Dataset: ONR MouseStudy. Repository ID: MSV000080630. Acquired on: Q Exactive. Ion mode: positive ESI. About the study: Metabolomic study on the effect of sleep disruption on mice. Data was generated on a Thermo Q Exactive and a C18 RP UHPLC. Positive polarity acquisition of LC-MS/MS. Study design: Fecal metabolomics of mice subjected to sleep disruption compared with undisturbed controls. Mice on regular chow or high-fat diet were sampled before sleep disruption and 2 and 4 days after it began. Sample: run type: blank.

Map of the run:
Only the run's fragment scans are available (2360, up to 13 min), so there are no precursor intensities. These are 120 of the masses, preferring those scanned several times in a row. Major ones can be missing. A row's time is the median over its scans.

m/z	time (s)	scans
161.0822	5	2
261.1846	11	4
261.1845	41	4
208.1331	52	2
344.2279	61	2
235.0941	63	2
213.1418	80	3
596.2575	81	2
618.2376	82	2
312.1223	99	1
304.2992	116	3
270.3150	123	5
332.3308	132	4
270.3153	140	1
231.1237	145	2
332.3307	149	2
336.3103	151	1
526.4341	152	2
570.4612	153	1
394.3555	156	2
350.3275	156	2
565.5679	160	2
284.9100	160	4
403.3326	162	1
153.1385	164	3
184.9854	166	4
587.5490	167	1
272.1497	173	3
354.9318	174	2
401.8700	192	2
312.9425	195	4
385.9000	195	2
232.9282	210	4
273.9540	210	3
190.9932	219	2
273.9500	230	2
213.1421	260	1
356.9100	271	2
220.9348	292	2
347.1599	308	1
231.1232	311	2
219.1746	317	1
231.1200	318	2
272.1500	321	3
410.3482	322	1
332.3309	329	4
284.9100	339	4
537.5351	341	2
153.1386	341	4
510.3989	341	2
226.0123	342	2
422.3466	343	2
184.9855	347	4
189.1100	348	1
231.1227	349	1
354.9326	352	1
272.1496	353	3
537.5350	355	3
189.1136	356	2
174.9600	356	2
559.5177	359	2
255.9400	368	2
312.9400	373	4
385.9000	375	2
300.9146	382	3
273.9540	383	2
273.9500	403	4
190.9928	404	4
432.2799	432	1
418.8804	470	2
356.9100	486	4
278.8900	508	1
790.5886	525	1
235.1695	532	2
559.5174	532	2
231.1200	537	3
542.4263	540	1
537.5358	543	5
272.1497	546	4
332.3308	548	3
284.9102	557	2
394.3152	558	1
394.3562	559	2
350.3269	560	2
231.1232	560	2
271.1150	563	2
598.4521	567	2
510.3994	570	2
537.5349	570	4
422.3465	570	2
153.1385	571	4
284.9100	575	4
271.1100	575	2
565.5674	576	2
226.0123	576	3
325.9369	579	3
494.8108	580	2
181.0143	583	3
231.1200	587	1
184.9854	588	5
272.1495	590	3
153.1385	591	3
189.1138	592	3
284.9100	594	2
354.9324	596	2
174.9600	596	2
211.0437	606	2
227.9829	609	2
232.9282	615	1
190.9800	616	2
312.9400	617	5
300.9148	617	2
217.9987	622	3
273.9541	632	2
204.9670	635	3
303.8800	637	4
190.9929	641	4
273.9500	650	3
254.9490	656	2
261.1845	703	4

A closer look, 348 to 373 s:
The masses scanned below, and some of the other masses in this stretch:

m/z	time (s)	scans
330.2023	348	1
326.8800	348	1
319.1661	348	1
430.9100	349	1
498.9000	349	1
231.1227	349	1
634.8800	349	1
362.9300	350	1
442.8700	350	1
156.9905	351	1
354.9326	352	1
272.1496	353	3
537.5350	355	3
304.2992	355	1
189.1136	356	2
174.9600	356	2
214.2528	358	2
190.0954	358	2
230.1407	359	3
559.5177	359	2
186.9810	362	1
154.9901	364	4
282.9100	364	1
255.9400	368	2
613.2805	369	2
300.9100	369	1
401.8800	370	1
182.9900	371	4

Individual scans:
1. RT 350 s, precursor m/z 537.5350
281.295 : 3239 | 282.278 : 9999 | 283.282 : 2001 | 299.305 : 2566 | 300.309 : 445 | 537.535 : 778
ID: [M+H]+ of C34H68N2O2; a weak lead is N-[2-(hexadecanoylamino)ethyl]hexadecanamide, CCCCCCCCCCCCCCCC(=O)NCCNC(=O)CCCCCCCCCCCCCCC or something close to it. Confidence 0.51. Class: Fatty Acyls.
Fragment ions:
- m/z 537.535 C34H69N2O2+ precursor
- m/z 299.305 C18H39N2O+
- m/z 282.278 C18H36NO+
- m/z 281.295 C18H37N2+
Ranked candidates for C34H68N2O2 [M+H]+:
- N-[2-(hexadecanoylamino)ethyl]hexadecanamide, CCCCCCCCCCCCCCCC(=O)NCCNC(=O)CCCCCCCCCCCCCCC (0.40)
- something else (0.60)

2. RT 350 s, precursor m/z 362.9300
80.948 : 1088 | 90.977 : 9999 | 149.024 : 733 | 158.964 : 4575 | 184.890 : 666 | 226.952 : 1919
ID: Reads as salt cluster ion. Confidence 0.80.

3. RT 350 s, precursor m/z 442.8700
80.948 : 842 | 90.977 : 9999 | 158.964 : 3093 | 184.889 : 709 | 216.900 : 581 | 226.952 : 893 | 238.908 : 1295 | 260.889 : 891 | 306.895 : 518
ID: Reads as inorganic or metal-containing ion. Confidence 0.80.

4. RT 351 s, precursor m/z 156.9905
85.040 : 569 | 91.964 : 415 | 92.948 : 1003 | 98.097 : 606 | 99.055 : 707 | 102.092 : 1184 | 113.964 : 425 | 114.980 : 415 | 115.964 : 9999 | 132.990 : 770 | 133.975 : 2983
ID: Not annotated.

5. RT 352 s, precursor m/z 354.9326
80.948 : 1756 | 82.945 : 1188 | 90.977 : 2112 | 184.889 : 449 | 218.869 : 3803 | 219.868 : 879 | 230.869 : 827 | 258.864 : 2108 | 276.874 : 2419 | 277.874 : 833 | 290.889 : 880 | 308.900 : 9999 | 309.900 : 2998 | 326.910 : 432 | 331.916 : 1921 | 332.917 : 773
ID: Reads as inorganic or metal-containing ion. Confidence 0.80.

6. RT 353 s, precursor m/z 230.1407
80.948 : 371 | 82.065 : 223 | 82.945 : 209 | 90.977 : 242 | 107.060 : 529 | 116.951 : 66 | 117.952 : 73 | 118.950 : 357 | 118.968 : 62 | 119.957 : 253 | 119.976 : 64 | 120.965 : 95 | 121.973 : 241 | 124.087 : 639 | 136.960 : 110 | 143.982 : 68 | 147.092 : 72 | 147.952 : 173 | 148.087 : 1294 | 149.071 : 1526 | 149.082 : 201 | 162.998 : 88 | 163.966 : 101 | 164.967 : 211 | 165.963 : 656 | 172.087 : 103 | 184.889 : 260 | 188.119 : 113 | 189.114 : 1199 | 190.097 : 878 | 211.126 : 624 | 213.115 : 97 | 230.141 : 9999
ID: Tentative composition C12H16N5+.

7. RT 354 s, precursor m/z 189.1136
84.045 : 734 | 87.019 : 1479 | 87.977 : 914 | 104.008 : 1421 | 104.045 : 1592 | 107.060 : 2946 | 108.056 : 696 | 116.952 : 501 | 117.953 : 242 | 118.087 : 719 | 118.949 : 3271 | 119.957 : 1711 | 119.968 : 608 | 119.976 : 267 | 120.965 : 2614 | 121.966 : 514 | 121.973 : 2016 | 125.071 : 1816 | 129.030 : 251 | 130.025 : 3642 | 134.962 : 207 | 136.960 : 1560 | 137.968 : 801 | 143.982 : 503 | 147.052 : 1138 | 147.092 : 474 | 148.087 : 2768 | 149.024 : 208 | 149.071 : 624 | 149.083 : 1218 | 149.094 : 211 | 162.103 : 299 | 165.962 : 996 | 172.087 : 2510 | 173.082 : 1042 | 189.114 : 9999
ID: Tentative composition C10H13N4+. A better scan would help confirm this.

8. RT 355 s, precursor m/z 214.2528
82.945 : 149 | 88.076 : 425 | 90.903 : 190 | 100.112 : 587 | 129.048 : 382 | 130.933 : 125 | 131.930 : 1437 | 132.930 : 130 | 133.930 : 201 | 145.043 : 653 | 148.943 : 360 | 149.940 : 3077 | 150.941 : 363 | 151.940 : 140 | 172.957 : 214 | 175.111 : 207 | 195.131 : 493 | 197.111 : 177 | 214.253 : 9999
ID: Tentative composition C14H32N+.

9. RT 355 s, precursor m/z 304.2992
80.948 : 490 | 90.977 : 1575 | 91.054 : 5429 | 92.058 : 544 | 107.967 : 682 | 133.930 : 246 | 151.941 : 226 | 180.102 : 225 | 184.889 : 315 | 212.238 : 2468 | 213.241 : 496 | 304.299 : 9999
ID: Benzododecinium, CCCCCCCCCCCC[N+](C)(C)Cc1ccccc1 or a close isomer (C21H38N, [M]+). Confidence 0.90. Class: Benzene and substituted derivatives. A better scan would help confirm this.
Fragment ions:
- m/z 304.299 C21H38N+ precursor
- m/z 212.238 C14H30N+
- m/z 91.054 C7H7+

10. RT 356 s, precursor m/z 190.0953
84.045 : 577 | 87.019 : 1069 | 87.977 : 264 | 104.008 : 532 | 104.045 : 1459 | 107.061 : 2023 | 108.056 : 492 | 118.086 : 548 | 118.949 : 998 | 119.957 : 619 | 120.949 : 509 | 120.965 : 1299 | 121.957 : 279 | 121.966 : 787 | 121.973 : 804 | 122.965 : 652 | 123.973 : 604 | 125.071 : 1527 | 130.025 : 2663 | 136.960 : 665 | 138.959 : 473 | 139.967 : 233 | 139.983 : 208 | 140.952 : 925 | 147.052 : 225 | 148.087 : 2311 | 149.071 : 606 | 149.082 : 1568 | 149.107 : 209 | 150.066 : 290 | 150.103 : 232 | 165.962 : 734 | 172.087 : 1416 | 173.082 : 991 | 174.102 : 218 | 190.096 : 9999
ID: No confident match or formula.

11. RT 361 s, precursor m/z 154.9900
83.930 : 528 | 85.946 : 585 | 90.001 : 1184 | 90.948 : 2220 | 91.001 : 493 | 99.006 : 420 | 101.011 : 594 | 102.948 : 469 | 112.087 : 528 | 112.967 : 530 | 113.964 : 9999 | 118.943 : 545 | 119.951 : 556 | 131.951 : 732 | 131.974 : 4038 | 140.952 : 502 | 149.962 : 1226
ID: Reads as inorganic or metal-containing ion. Confidence 0.80.

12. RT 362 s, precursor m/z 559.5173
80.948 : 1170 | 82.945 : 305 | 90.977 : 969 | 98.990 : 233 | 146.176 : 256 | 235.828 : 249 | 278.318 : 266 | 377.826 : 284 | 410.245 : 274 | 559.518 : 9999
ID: Appears at about the same time as scan 1, and the two masses fit one molecule, C34H68N2O2, as [M+H]+ there and [M+Na]+ here. From this scan alone: Reads as inorganic or metal-containing ion. A better scan would help confirm this. Confidence 0.78.

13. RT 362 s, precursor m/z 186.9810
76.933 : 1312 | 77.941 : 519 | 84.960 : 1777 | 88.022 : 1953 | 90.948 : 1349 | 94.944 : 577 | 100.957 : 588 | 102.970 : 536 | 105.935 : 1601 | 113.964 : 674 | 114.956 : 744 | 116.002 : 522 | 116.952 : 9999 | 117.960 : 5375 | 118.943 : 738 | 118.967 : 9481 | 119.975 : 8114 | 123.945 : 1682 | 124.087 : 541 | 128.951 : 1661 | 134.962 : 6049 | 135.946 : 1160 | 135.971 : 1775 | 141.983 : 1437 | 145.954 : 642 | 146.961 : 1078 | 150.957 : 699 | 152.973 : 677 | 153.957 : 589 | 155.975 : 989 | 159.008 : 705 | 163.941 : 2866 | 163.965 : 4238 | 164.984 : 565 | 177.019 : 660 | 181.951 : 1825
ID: Reads as inorganic or metal-containing ion. Confidence 0.80.

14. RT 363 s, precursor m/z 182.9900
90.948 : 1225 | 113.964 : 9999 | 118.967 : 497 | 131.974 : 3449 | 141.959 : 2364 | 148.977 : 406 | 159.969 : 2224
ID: Reads as inorganic or metal-containing ion. Confidence 0.80.

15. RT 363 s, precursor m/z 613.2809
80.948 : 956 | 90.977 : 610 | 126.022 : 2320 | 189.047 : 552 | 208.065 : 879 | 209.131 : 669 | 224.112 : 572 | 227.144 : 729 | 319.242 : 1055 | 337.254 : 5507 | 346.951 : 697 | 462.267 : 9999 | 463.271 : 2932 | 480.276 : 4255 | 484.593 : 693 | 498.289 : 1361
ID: [M+NH4]+ of C26H45NO10S2; a weak lead is 3-Sulfocholyltaurine, CC(CCC(=O)NCCS(=O)(=O)O)C1CCC2C3C(O)CC4CC(OS(=O)(=O)O)CCC4(C)C3CC(O)C12C or something close to it. Confidence 0.52. Class: Steroids and steroid derivatives.
Fragment ions:
- m/z 498.289 C23H48NO6S2+
- m/z 227.144 C16H19O+
- m/z 208.065 C7H14NO4S+
- m/z 126.022 C2H8NO3S+
Ranked candidates for C26H45NO10S2 [M+NH4]+:
- 3-Sulfocholyltaurine, CC(CCC(=O)NCCS(=O)(=O)O)C1CCC2C3C(O)CC4CC(OS(=O)(=O)O)CCC4(C)C3CC(O)C12C (0.14)
- CC(CCC(=O)NCCS(=O)(=O)O)C1CCC2C3C(OS(=O)(=O)O)CC4CC(O)CCC4(C)C3CC(O)C12C (0.14)
- CC(CCC(=O)NCCS(=O)(=O)O)C1CCC2C3C(O)CC4CC(O)CCC4(C)C3CC(OS(=O)(=O)O)C12C (in silico) (0.03)
- something else (0.69)

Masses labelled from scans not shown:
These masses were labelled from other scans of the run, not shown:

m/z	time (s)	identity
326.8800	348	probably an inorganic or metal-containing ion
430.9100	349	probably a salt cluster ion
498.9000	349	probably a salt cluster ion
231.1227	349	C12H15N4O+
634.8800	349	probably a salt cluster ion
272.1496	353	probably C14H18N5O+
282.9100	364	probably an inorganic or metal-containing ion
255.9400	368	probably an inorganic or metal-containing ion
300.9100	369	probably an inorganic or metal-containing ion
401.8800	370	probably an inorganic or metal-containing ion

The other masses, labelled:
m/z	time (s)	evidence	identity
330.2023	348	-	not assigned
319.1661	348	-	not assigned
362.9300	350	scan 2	probably a salt cluster ion
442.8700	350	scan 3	probably an inorganic or metal-containing ion
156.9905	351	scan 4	not assigned
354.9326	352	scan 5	probably an inorganic or metal-containing ion
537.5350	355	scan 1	tentatively N-[2-(hexadecanoylamino)ethyl]hexadecanamide or an isomer, C34H68N2O2 [M+H]+, usually a lab contaminant
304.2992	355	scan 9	likely Benzododecinium or an isomer, C21H38N [M]+, usually a lab contaminant
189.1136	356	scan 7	tentatively C10H13N4+
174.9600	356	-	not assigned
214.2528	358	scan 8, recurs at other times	tentatively C14H32N+ (perhaps background, or a peak's tail)
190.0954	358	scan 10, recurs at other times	not assigned (perhaps background, or a peak's tail)
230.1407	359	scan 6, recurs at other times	tentatively C12H16N5+ (perhaps background, or a peak's tail)
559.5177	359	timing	probably [M+Na]+ of the molecule that gives 537.5350 (tentatively N-[2-(hexadecanoylamino)ethyl]hexadecanamide or an isomer), usually a lab contaminant
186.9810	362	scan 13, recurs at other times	probably an inorganic or metal-containing ion (perhaps background, or a peak's tail)
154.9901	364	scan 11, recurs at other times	probably an inorganic or metal-containing ion (perhaps background, or a peak's tail)
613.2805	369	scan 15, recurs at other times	tentatively 3-Sulfocholyltaurine or an isomer, C26H45NO10S2 [M+NH4]+ (perhaps background, or a peak's tail)
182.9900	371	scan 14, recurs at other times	probably an inorganic or metal-containing ion (perhaps background, or a peak's tail)

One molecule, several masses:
- At 355 s, 2 masses probably come from one molecule, tentatively N-[2-(hexadecanoylamino)ethyl]hexadecanamide or an isomer (C34H68N2O2), usually a lab contaminant: 537.5350 [M+H]+ and 559.5177 [M+Na]+.